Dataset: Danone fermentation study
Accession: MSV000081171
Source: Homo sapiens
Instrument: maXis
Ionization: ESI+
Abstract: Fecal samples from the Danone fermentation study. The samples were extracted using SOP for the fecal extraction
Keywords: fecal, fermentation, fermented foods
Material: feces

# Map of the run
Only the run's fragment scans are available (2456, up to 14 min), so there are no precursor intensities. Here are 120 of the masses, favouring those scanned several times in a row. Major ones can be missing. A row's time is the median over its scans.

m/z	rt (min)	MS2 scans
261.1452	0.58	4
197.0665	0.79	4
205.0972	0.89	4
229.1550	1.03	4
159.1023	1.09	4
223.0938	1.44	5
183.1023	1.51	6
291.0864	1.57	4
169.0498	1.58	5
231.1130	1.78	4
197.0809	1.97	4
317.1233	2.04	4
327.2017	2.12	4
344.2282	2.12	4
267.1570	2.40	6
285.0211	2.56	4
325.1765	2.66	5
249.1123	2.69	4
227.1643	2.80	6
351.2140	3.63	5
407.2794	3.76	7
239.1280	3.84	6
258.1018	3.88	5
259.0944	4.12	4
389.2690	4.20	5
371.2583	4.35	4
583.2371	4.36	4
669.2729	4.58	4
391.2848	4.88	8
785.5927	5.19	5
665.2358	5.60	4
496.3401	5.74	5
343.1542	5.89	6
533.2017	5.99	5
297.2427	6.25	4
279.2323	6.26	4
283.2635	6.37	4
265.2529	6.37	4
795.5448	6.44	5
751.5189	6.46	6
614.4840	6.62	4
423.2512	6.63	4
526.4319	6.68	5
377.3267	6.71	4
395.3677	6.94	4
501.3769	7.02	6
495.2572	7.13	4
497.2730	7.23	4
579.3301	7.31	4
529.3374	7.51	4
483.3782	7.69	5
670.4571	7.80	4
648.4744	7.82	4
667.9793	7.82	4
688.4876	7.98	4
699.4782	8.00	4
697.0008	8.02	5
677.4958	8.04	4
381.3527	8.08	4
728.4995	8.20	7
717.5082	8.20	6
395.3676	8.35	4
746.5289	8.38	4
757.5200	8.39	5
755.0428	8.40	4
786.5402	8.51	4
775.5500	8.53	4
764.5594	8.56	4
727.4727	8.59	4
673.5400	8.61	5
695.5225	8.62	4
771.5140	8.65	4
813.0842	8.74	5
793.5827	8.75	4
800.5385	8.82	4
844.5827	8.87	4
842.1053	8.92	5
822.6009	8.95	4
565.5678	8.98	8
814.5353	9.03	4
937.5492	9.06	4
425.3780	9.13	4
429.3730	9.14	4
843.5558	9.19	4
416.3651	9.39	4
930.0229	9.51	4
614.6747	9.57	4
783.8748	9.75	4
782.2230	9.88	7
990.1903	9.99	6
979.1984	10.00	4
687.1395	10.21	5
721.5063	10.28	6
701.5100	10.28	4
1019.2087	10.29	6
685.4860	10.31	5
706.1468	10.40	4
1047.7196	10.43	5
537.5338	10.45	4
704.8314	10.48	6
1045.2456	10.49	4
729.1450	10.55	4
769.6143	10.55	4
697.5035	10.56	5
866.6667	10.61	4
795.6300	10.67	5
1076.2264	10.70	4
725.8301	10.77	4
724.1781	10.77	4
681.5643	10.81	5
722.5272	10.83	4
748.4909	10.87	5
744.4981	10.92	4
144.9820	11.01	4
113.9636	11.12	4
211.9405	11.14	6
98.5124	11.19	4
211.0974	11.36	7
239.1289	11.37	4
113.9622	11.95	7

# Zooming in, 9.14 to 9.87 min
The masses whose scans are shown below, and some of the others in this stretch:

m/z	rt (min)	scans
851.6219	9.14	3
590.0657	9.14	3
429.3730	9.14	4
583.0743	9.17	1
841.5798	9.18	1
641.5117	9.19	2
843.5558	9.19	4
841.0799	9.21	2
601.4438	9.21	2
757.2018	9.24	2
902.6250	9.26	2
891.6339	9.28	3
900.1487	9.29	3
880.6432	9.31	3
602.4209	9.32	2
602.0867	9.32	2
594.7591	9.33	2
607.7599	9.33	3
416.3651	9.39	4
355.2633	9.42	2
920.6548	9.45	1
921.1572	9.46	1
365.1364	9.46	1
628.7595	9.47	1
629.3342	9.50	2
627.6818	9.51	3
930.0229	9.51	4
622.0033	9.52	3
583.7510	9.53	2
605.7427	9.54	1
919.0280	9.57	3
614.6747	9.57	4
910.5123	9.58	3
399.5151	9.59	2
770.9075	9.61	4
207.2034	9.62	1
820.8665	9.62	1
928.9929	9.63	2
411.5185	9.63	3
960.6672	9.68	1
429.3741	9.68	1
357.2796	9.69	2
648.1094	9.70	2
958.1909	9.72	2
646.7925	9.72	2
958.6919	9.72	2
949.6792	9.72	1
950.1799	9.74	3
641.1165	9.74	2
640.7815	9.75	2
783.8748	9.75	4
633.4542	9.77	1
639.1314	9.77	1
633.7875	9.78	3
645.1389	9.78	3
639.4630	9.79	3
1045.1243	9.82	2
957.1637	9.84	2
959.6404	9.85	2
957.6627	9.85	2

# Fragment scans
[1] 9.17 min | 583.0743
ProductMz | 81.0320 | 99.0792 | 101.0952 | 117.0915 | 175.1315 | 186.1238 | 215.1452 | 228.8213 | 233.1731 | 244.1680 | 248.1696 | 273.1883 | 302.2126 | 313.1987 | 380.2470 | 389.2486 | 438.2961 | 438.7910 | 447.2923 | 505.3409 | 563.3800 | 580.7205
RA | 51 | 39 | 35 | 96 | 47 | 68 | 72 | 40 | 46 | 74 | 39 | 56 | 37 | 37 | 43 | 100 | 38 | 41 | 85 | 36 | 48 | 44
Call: By mass alone: 117.0915 C6H13O2+.

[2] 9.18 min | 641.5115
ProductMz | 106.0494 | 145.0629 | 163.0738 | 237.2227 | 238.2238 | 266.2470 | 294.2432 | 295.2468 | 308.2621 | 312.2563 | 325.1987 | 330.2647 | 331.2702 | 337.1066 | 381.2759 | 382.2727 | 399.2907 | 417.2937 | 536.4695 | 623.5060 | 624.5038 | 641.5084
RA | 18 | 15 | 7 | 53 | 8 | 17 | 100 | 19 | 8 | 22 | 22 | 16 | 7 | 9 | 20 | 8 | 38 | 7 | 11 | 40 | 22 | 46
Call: Ion C36H69N2O7+, likely [M+H]+ of C36H68N2O7; structure open.

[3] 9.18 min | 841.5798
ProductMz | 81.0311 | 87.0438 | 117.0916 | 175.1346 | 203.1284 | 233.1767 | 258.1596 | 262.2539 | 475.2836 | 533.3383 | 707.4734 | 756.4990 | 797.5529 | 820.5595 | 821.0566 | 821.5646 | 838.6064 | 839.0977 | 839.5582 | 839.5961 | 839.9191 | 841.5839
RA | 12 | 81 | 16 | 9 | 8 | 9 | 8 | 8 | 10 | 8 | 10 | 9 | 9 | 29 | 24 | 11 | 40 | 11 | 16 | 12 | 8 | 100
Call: By mass alone: 117.0916 C6H13O2+, 87.0438 C4H7O2+.

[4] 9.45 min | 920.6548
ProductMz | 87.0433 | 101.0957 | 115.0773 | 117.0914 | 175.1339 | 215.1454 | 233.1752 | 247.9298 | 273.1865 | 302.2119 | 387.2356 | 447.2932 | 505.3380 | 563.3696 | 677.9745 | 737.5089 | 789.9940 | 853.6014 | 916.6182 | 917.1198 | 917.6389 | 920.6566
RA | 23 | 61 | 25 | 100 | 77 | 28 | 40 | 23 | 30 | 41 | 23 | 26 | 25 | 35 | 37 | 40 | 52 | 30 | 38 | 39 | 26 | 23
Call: By mass alone: 117.0914 C6H13O2+.

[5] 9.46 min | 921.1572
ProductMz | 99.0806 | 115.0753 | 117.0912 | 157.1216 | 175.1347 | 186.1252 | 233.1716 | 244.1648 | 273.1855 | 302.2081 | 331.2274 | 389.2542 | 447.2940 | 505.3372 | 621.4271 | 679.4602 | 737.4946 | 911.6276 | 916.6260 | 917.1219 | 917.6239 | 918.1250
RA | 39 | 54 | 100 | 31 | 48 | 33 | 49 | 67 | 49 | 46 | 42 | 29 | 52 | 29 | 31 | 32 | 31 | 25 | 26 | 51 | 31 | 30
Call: By mass alone: 117.0912 C6H13O2+, 115.0753 C6H11O2+, 99.0806 C6H11O+.

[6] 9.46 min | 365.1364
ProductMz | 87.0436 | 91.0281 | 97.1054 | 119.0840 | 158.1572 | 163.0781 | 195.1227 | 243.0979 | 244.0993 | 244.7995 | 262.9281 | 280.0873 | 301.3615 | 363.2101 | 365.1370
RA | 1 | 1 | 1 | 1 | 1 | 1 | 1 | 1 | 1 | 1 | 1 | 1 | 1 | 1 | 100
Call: Best ion formula, uncertain: C20H22NaO5+. This scan alone may not settle the call.

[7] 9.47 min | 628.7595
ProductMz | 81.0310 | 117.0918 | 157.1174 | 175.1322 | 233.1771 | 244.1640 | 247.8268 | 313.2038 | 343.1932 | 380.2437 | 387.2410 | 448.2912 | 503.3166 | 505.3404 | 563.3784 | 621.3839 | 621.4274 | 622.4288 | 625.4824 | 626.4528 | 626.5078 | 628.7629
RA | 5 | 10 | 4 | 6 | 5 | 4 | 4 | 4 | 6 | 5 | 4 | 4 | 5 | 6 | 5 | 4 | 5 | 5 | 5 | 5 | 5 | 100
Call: Likely inorganic or metal-containing ion. This scan alone may not settle the call.

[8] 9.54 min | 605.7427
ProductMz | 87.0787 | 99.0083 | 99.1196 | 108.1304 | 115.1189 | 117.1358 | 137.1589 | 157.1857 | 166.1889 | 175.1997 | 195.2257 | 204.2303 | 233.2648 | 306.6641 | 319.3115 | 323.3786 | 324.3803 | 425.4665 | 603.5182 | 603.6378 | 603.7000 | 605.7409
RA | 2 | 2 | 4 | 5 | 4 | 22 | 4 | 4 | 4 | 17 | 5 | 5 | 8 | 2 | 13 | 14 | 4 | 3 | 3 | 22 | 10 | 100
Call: By mass alone: 99.0083 C4H3O3+.

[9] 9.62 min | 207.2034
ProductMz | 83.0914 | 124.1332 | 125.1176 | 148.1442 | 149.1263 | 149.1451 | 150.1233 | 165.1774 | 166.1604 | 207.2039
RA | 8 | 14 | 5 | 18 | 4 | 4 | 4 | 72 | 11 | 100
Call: By mass alone: 148.1442 C6H18N3O+.

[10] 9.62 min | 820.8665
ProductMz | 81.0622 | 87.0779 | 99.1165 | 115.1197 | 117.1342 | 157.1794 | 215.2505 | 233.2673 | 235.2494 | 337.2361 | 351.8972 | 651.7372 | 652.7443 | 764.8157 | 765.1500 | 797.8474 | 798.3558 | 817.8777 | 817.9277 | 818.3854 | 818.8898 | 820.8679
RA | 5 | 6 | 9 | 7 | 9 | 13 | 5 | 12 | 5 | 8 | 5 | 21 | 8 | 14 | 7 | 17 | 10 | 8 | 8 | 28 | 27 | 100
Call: By mass alone: 99.1165 C7H15+.

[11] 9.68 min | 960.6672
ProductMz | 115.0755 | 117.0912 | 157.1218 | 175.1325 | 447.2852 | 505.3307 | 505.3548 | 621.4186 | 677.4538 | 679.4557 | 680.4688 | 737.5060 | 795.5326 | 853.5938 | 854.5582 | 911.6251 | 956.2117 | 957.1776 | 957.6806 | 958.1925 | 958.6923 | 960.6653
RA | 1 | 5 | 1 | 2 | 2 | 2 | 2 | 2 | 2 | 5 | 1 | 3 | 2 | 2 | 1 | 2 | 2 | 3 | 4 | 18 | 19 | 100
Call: By mass alone: 117.0912 C6H13O2+, 115.0755 C6H11O2+.

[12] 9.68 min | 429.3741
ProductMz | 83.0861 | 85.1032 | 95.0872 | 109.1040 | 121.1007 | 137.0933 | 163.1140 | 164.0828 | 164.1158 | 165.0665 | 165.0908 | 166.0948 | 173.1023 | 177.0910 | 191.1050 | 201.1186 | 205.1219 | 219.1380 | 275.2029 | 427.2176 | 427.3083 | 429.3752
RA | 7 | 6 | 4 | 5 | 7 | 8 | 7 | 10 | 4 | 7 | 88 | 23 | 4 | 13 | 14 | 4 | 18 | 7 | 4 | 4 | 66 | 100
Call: Composition C29H49O2+; not identified further. This scan alone may not settle the call.
Assigned peaks:
- 83.0861 = C6H11+
- 121.1007 = C9H13+
- 164.0828 = C10H12O2+•
- 165.0908 = C10H13O2+
- 177.0910 = C11H13O2+
- 205.1219 = C13H17O2+
- 219.1380 = C14H19O2+
- 429.3752 = precursor

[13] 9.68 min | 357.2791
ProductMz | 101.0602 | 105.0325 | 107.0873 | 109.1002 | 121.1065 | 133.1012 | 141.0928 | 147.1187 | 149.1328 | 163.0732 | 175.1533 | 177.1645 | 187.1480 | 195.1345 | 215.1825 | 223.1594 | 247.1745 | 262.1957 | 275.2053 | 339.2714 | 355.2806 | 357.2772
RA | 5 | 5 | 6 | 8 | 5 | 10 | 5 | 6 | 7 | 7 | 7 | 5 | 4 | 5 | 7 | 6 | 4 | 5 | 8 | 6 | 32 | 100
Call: Composition C24H37O2+; not identified further.

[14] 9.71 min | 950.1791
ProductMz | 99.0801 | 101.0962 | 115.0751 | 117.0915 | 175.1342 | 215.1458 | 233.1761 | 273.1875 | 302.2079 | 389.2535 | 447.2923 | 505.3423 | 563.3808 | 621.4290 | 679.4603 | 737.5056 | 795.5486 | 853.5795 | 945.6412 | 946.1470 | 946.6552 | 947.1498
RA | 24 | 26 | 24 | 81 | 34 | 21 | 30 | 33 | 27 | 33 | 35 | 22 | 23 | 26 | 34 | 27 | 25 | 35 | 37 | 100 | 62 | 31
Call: By mass alone: 117.0915 C6H13O2+, 115.0751 C6H11O2+, 101.0962 C6H13O+.

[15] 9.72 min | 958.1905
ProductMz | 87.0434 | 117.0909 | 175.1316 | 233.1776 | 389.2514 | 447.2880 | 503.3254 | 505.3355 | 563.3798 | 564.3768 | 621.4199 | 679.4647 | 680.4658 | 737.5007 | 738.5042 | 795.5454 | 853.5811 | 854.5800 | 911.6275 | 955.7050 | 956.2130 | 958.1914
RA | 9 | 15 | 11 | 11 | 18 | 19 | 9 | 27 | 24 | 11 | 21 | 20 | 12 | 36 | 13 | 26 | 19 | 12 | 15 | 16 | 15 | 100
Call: By mass alone: 117.0909 C6H13O2+.

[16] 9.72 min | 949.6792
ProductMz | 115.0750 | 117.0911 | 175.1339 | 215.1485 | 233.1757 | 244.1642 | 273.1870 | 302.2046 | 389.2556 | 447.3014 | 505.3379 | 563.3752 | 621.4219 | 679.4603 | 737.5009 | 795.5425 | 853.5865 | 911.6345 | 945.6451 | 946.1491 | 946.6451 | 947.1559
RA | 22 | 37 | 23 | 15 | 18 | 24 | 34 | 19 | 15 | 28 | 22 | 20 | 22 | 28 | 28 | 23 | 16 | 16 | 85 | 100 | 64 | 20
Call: By mass alone: 117.0911 C6H13O2+.

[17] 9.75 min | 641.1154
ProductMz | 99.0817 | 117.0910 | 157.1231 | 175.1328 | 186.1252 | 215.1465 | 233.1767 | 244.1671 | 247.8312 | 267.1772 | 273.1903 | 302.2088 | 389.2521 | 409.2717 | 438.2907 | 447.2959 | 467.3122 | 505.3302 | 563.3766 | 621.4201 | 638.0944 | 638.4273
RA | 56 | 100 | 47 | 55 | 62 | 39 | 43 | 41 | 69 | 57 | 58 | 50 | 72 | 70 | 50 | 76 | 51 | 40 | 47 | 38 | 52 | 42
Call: Best ion formula, uncertain: C30H25O16+. This scan alone may not settle the call. Much of the strong signal is not assigned to this ion.

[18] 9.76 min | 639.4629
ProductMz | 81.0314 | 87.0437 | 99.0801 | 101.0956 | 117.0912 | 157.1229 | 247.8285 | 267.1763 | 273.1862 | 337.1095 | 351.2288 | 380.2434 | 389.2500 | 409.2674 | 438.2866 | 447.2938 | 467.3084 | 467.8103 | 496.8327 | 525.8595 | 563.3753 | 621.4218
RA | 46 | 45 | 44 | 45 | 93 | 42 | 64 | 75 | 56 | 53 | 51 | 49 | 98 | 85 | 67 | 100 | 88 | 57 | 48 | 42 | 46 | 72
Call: By mass alone: 157.1229 C9H17O2+, 117.0912 C6H13O2+, 87.0437 C4H7O2+.

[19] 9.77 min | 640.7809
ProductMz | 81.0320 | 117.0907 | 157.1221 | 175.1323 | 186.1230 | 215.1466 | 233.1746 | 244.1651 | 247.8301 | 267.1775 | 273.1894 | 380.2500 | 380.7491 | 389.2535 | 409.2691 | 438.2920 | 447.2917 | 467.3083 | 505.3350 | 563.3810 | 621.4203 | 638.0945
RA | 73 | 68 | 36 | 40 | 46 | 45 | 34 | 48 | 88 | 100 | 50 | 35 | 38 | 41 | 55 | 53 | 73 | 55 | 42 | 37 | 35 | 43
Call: By mass alone: 157.1221 C9H17O2+, 117.0907 C6H13O2+.

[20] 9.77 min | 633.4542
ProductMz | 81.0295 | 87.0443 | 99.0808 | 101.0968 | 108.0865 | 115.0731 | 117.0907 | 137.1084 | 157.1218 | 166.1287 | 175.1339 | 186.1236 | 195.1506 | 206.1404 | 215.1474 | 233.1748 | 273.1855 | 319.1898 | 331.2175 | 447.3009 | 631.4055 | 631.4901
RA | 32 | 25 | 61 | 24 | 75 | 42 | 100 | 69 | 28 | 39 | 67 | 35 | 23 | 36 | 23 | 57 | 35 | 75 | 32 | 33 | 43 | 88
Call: By mass alone: 101.0968 C6H13O+, 99.0808 C6H11O+, 87.0443 C4H7O2+.

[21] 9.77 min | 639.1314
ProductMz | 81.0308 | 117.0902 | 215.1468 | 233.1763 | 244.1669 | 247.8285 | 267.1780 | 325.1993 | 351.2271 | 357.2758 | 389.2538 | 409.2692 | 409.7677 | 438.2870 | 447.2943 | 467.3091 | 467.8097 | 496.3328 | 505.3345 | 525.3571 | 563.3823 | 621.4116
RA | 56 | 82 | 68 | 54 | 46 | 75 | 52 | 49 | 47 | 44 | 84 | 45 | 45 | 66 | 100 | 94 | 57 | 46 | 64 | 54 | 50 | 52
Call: Not annotated.

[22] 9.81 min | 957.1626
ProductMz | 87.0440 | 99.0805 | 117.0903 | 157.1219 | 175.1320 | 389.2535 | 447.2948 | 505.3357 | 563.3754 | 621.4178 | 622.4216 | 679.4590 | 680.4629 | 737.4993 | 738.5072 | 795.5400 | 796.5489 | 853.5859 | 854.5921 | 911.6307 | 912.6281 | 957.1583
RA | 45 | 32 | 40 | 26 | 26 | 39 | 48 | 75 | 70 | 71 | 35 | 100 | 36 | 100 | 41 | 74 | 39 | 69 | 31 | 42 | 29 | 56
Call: By mass alone: 99.0805 C6H11O+, 87.0440 C4H7O2+.

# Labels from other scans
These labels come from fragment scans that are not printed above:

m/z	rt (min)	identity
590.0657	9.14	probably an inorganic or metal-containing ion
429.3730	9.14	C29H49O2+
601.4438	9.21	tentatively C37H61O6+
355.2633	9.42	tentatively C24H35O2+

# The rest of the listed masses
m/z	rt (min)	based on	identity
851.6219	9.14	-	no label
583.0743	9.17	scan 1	no label
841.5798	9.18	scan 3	no label
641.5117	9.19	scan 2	probably C36H68N2O7 [M+H]+
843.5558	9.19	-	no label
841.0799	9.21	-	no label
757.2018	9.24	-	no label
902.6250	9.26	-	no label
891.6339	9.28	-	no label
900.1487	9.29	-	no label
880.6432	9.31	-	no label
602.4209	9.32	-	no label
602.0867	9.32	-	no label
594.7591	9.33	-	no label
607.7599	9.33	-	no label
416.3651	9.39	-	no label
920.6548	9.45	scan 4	no label
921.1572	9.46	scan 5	no label
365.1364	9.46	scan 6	tentatively C20H22NaO5+
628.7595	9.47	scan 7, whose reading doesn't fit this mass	no label
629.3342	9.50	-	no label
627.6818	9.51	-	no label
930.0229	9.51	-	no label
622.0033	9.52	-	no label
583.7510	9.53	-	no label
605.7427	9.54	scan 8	no label
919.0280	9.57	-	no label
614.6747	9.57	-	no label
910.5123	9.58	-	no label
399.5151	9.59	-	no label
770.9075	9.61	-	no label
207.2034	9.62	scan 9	no label
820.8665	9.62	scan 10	no label
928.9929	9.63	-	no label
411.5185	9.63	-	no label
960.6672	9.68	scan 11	no label
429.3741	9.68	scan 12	probably C29H49O2+
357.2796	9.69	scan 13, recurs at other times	probably C24H37O2+ (perhaps background, or a peak's tail)
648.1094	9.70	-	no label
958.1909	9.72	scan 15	no label
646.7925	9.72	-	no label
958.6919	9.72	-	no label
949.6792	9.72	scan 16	no label
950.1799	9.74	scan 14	no label
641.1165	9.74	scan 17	tentatively C30H25O16+ (the spectrum may be mixed)
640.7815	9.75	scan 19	no label
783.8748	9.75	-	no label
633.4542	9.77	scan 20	no label
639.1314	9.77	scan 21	no label
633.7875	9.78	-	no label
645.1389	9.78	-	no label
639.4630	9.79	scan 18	no label
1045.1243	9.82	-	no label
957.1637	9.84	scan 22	no label
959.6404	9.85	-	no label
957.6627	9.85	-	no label